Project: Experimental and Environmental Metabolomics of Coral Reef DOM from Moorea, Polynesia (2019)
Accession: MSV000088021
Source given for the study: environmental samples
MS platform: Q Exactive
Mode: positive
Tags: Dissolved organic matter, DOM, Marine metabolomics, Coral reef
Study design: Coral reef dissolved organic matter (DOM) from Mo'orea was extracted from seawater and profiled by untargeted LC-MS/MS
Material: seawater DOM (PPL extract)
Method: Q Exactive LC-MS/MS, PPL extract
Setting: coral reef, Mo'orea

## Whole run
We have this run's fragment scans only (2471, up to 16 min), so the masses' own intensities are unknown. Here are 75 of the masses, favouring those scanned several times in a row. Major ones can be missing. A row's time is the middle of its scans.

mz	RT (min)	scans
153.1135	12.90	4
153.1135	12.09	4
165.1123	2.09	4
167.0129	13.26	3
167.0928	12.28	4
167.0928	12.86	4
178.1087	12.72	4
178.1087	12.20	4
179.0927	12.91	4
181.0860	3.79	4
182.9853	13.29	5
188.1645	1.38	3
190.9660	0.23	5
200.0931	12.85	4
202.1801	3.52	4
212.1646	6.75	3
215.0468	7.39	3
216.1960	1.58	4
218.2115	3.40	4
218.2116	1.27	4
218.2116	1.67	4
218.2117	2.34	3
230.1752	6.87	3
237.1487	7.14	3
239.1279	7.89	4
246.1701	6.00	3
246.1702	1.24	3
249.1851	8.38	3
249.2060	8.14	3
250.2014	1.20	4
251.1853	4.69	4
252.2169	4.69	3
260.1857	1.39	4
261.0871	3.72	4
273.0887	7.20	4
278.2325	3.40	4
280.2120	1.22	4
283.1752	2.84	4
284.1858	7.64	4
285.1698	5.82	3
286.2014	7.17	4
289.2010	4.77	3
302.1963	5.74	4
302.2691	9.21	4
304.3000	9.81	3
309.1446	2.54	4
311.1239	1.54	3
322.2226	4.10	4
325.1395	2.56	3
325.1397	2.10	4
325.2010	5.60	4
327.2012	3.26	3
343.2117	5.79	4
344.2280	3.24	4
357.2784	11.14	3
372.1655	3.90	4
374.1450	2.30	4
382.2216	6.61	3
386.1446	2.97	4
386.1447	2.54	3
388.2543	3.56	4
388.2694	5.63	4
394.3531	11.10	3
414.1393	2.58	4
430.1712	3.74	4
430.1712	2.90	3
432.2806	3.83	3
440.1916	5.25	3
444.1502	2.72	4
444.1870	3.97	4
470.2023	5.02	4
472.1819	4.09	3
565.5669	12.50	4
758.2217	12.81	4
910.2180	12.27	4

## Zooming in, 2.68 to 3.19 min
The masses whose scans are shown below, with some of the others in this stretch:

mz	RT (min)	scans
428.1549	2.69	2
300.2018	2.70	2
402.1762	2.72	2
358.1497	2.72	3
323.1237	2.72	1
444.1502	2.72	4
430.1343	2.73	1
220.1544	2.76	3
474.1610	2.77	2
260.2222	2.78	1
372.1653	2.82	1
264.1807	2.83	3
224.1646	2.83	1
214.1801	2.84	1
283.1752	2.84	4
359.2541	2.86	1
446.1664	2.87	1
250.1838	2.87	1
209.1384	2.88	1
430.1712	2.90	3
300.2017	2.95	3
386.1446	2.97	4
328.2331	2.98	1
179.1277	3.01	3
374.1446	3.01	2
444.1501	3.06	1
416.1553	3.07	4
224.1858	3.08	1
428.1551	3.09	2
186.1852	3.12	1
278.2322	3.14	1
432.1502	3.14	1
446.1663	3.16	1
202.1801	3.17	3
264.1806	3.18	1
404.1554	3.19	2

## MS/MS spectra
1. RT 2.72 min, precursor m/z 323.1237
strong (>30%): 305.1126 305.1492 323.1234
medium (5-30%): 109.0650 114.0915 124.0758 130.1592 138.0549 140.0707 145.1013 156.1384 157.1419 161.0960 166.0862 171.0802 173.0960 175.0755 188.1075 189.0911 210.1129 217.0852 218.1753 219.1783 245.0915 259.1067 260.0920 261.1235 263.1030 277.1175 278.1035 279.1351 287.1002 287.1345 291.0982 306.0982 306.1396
Ion formula C15H19N2O6+; adduct and structure open.
Peaks: 323.1234 precursor | 306.0982 C15H16NO6+ (loss of NH3) | 305.1126 C15H17N2O5+ (loss of H2O) | 291.0982 C14H15N2O5+ (loss of CH4O) | 263.1030 C13H15N2O4+ (loss of C2H4O2) | 261.1235 C14H17N2O3+ (loss of CH2O3) | 260.0920 C14H14NO4+ (loss of CH5NO2) | 245.0915 C13H13N2O3+ (loss of C2H6O3) | 217.0852 C13H13O3+ | 210.1129 C11H16NO3+ | 189.0911 C12H13O2+ | 188.1075 C12H14NO+ | 175.0755 C11H11O2+ | 173.0960 C12H13O+ | 171.0802 C12H11O+ | 166.0862 C9H12NO2+ | 161.0960 C11H13O+ | 145.1013 C11H13+ | 140.0707 C7H10NO2+ | 138.0549 C7H8NO2+ | 124.0758 C7H10NO+ | 114.0915 C6H12NO+ | 109.0650 C7H9O+

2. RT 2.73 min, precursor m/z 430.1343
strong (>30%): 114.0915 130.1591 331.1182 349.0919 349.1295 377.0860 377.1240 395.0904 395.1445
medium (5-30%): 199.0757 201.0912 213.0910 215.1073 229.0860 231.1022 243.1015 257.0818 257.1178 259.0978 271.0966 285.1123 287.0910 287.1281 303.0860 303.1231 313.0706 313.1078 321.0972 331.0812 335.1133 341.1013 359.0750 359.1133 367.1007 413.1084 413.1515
Ion formula C18H24NO11+; adduct and structure open.
Peaks: 413.1084 C18H21O11+ (loss of NH3) | 377.0860 C18H17O9+ (loss of 2 H2O + NH3) | 349.0919 C17H17O8+ | 335.1133 C17H19O7+ (loss of CH5NO4) | 331.0812 C17H15O7+ | 321.0972 C16H17O7+ | 313.0706 C17H13O6+ | 303.1231 C17H19O5+ | 303.0860 C16H15O6+ | 287.1281 C17H19O4+ | 287.0910 C16H15O5+ | 285.1123 C17H17O4+ | 271.0966 C16H15O4+ | 257.1178 C16H17O3+ | 257.0818 C15H13O4+ | 243.1015 C15H15O3+ | 231.1022 C14H15O3+ | 229.0860 C14H13O3+ | 215.1073 C14H15O2+ | 213.0910 C14H13O2+ | 201.0912 C13H13O2+ | 199.0757 C13H11O2+

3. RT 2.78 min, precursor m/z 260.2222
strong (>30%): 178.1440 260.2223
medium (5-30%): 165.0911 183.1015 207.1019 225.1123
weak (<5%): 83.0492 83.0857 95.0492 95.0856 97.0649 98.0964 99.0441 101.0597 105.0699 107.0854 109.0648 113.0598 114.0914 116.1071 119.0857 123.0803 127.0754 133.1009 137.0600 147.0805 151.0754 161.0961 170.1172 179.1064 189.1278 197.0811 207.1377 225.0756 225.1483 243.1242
Ion C14H30NO3+, likely [M+H]+ of C14H29NO3; structure open.
Peaks: 260.2223 precursor | 178.1440 C8H20NO3+ (loss of C6H10) | 127.0754 C7H11O2+ | 123.0803 C8H11O+ | 116.1071 C6H14NO+ | 99.0441 C5H7O2+ | 83.0857 C6H11+

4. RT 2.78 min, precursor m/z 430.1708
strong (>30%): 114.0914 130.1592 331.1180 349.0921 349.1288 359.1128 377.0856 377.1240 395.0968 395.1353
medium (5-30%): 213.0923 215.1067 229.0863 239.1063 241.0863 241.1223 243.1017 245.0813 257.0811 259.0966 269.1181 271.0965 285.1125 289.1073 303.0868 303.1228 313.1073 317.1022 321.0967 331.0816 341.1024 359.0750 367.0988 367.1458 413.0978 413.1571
Ion formula C19H28NO10+; adduct and structure open.
Peaks: 377.1240 C19H21O8+ (loss of 2 H2O + NH3) | 359.1128 C19H19O7+ | 349.1288 C18H21O7+ | 349.0921 C17H17O8+ | 341.1024 C19H17O6+ | 331.1180 C18H19O6+ | 331.0816 C17H15O7+ | 321.0967 C16H17O7+ | 317.1022 C17H17O6+ | 313.1073 C18H17O5+ | 303.1228 C17H19O5+ | 303.0868 C16H15O6+ | 289.1073 C16H17O5+ | 285.1125 C17H17O4+ | 271.0965 C16H15O4+ | 269.1181 C17H17O3+ | 241.1223 C16H17O2+ | 239.1063 C16H15O2+ | 229.0863 C14H13O3+ | 215.1067 C14H15O2+

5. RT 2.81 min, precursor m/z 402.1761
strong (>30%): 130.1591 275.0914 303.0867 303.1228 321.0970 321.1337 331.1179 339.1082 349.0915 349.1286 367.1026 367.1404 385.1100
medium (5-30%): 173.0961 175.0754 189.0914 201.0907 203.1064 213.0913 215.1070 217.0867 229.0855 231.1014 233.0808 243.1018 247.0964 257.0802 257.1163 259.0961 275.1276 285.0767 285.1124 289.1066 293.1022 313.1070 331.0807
Ion formula C18H28NO9+; adduct and structure open.
Peaks: 349.1286 C18H21O7+ (loss of 2 H2O + NH3) | 339.1082 C16H19O8+ | 331.1179 C18H19O6+ | 321.1337 C17H21O6+ | 321.0970 C16H17O7+ | 313.1070 C18H17O5+ | 303.1228 C17H19O5+ | 303.0867 C16H15O6+ | 293.1022 C15H17O6+ | 289.1066 C16H17O5+ | 285.1124 C17H17O4+ | 285.0767 C16H13O5+ | 275.1276 C16H19O4+ | 275.0914 C15H15O5+ | 259.0961 C15H15O4+ | 257.0802 C15H13O4+ | 243.1018 C15H15O3+ | 217.0867 C13H13O3+ | 215.1070 C14H15O2+ | 213.0913 C14H13O2+ | 203.1064 C13H15O2+ | 201.0907 C13H13O2+ | 189.0914 C12H13O2+ | 175.0754 C11H11O2+ | 173.0961 C12H13O+

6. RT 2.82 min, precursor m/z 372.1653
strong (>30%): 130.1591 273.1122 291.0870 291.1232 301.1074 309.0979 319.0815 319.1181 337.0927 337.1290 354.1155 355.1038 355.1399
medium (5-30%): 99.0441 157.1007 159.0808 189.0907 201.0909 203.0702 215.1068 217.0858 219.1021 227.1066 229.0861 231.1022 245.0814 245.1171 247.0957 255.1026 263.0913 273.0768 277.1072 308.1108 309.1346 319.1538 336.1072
Ion formula C17H26NO8+; adduct and structure open.
Peaks: 355.1399 C17H23O8+ (loss of NH3) | 337.1290 C17H21O7+ (loss of H2O + NH3) | 319.1181 C17H19O6+ (loss of 2 H2O + NH3) | 309.0979 C15H17O7+ | 301.1074 C17H17O5+ | 291.1232 C16H19O5+ | 291.0870 C15H15O6+ | 277.1072 C15H17O5+ | 273.1122 C16H17O4+ | 273.0768 C15H13O5+ | 263.0913 C14H15O5+ | 255.1026 C16H15O3+ | 247.0957 C14H15O4+ | 245.1171 C15H17O3+ | 245.0814 C14H13O4+ | 231.1022 C14H15O3+ | 229.0861 C14H13O3+ | 227.1066 C15H15O2+ | 219.1021 C13H15O3+ | 215.1068 C14H15O2+ | 203.0702 C12H11O3+ | 201.0909 C13H13O2+ | 189.0907 C12H13O2+ | 159.0808 C11H11O+ | 157.1007 C12H13+ | 99.0441 C5H7O2+

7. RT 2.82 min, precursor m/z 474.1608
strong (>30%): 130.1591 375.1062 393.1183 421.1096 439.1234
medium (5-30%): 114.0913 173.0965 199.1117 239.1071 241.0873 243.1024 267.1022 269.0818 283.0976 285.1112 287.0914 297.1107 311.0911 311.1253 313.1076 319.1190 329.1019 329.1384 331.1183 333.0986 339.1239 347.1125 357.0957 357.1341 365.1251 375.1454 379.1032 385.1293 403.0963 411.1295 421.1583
Ion formula C20H28NO12+; adduct and structure open.
Peaks: 439.1234 C20H23O11+ (loss of H2O + NH3) | 421.1583 C17H27NO11+• | 411.1295 C19H23O10+ (loss of CH5NO2) | 393.1183 C19H21O9+ | 379.1032 C18H19O9+ | 347.1125 C18H19O7+ | 331.1183 C18H19O6+ | 329.1384 C19H21O5+ | 329.1019 C18H17O6+ | 313.1076 C18H17O5+ | 311.0911 C18H15O5+ | 283.0976 C17H15O4+ | 267.1022 C17H15O3+ | 243.1024 C15H15O3+ | 239.1071 C16H15O2+ | 199.1117 C14H15O+ | 173.0965 C12H13O+

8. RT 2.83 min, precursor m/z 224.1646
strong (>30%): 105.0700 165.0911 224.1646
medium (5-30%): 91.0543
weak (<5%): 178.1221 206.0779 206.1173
Ion formula C13H22NO2+; adduct and structure open.
Peaks: 224.1646 precursor | 165.0911 C10H13O2+ (loss of C3H9N) | 105.0700 C8H9+ | 91.0543 C7H7+

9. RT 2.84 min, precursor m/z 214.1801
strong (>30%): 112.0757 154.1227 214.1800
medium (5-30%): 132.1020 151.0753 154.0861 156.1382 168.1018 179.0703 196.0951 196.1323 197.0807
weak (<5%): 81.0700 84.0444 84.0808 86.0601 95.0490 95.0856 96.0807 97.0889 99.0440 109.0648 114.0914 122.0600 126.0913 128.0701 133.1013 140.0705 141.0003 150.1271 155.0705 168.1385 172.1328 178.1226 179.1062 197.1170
Ion formula C12H24NO2+; adduct and structure open.
Peaks: 214.1800 precursor | 172.1328 C9H18NO2+ (loss of C3H6) | 168.1385 C10H18NO+ (loss of C2H6O) | 156.1382 C9H18NO+ (loss of C3H6O) | 154.1227 C9H16NO+ (loss of C3H8O) | 132.1020 C6H14NO2+ (loss of C6H10) | 112.0757 C6H10NO+ | 109.0648 C7H9O+ | 95.0490 C6H7O+ | 81.0700 C6H9+

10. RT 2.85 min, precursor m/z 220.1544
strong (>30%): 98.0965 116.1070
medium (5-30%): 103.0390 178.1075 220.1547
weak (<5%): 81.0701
Ion formula C10H22NO4+; adduct and structure open.
Peaks: 220.1547 precursor | 178.1075 C7H16NO4+ (loss of C3H6) | 116.1070 C6H14NO+ | 103.0390 C4H7O3+ | 98.0965 C6H12N+

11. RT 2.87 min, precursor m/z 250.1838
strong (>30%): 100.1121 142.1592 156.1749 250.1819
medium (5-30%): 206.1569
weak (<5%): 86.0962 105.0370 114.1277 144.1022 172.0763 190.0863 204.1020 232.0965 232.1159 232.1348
Ranked ion formulas (unconfirmed): C12H28NO2S+ 0.80. If right, neutral C12H27NO2S, [M+H]+. Under C12H28NO2S+: peaks explained: 206.1569 C10H24NOS+, 156.1749 C10H22N+, 144.1022 C7H14NO2+, 142.1592 C9H20N+, 100.1121 C6H14N+. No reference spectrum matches.

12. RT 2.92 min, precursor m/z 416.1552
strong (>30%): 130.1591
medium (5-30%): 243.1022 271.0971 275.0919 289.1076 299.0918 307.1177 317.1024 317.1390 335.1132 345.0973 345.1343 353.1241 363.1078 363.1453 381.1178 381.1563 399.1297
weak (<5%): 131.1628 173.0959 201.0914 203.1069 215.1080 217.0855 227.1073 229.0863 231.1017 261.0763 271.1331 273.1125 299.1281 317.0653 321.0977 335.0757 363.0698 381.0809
Ion formula C18H26NO10+; adduct and structure open.
Peaks: 399.1297 C18H23O10+ (loss of NH3) | 381.1178 C18H21O9+ (loss of H2O + NH3) | 363.1078 C18H19O8+ (loss of 2 H2O + NH3) | 353.1241 C17H21O8+ (loss of CH5NO2) | 345.0973 C18H17O7+ | 335.1132 C17H19O7+ | 335.0757 C16H15O8+ | 317.1024 C17H17O6+ | 307.1177 C16H19O6+ | 299.0918 C17H15O5+ | 289.1076 C16H17O5+ | 275.0919 C15H15O5+ | 273.1125 C16H17O4+ | 271.1331 C17H19O3+ | 271.0971 C16H15O4+ | 243.1022 C15H15O3+ | 227.1073 C15H15O2+ | 203.1069 C13H15O2+ | 173.0959 C12H13O+

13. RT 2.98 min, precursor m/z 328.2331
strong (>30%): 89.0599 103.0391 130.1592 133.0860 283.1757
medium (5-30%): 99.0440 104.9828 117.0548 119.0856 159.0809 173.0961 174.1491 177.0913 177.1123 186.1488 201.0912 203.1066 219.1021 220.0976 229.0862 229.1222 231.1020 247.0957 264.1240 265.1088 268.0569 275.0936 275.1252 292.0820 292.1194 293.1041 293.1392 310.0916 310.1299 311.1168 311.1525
Ion formula C14H34NO7+; adduct and structure open. Likely class: Organooxygen compounds.
Peaks: 283.1757 C12H27O7+ (loss of C2H7N) | 177.1123 C8H17O4+ | 177.0913 C11H13O2+ | 174.1491 C9H20NO2+ | 173.0961 C12H13O+ | 159.0809 C11H11O+ | 133.0860 C6H13O3+ | 119.0856 C9H11+ | 117.0548 C5H9O3+ | 104.9828 C2HO5+ | 103.0391 C4H7O3+ | 99.0440 C5H7O2+ | 89.0599 C4H9O2+

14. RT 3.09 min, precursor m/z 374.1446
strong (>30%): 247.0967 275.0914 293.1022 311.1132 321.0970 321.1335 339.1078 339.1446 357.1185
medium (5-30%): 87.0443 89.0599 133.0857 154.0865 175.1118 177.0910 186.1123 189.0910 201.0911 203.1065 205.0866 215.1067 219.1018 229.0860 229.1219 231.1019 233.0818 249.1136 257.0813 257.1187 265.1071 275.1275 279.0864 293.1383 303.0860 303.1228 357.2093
Ion C16H24NO9+, likely [M+NH4]+ of C16H20O9; structure open.
Peaks: 357.1185 C16H21O9+ (loss of NH3) | 339.1078 C16H19O8+ (loss of H2O + NH3) | 321.0970 C16H17O7+ (loss of 2 H2O + NH3) | 311.1132 C15H19O7+ (loss of CH5NO2) | 303.0860 C16H15O6+ | 293.1022 C15H17O6+ | 279.0864 C14H15O6+ | 275.0914 C15H15O5+ | 265.1071 C14H17O5+ | 257.0813 C15H13O4+ | 247.0967 C14H15O4+ | 233.0818 C13H13O4+ | 231.1019 C14H15O3+ | 229.1219 C15H17O2+ | 229.0860 C14H13O3+ | 219.1018 C13H15O3+ | 215.1067 C14H15O2+ | 205.0866 C12H13O3+ | 203.1065 C13H15O2+ | 201.0911 C13H13O2+ | 189.0910 C12H13O2+ | 186.1123 C9H16NO3+ | 177.0910 C11H13O2+ | 175.1118 C12H15O+ | 154.0865 C8H12NO2+ | 133.0857 C6H13O3+ | 89.0599 C4H9O2+ | 87.0443 C4H7O2+

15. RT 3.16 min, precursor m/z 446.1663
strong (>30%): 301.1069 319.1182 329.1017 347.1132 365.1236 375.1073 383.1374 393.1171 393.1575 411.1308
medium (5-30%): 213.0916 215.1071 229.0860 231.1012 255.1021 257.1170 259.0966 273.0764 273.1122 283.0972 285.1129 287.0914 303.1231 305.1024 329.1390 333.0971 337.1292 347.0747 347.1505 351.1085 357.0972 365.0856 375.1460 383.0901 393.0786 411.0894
Ion C19H28NO11+, likely [M+NH4]+ of C19H24O11; structure open.
Peaks: 393.1171 C19H21O9+ (loss of 2 H2O + NH3) | 375.1073 C19H19O8+ | 365.1236 C18H21O8+ | 357.0972 C19H17O7+ | 351.1085 C17H19O8+ | 347.1132 C18H19O7+ | 337.1292 C17H21O7+ | 333.0971 C17H17O7+ | 329.1017 C18H17O6+ | 319.1182 C17H19O6+ | 305.1024 C16H17O6+ | 303.1231 C17H19O5+ | 301.1069 C17H17O5+ | 287.0914 C16H15O5+ | 285.1129 C17H17O4+ | 283.0972 C17H15O4+ | 273.1122 C16H17O4+ | 257.1170 C16H17O3+ | 255.1021 C16H15O3+ | 231.1012 C14H15O3+ | 229.0860 C14H13O3+ | 215.1071 C14H15O2+ | 213.0916 C14H13O2+

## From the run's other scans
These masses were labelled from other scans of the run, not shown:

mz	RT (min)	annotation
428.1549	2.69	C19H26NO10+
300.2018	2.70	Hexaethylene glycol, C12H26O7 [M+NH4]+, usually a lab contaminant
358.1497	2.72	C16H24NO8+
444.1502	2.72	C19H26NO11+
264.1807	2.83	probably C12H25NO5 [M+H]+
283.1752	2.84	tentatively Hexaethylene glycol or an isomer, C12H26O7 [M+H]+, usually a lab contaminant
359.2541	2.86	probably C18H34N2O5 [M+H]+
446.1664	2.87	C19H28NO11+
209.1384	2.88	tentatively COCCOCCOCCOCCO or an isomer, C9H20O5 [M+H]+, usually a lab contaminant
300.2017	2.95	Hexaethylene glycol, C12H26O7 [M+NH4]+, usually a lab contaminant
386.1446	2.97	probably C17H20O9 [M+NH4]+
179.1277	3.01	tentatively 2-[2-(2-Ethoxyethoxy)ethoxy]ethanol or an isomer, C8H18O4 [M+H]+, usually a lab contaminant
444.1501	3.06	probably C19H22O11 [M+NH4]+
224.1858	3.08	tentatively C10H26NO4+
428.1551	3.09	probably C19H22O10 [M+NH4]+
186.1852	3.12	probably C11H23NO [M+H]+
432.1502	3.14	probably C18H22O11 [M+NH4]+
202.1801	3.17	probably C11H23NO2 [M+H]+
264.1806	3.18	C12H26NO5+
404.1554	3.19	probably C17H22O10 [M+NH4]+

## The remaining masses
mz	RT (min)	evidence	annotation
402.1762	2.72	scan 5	C18H28NO9+
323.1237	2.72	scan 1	C15H19N2O6+
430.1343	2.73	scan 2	C18H24NO11+
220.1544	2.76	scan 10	C10H22NO4+
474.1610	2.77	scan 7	C20H28NO12+
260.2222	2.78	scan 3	probably C14H29NO3 [M+H]+
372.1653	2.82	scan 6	C17H26NO8+
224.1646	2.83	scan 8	C13H22NO2+
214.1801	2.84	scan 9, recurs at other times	C12H24NO2+ (perhaps background, or a peak's tail)
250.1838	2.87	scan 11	not assigned
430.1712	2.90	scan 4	C19H28NO10+
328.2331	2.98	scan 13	C14H34NO7+
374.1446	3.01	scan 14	probably C16H20O9 [M+NH4]+
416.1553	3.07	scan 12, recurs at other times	C18H26NO10+ (perhaps background, or a peak's tail)
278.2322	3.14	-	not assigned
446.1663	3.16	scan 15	probably C19H24O11 [M+NH4]+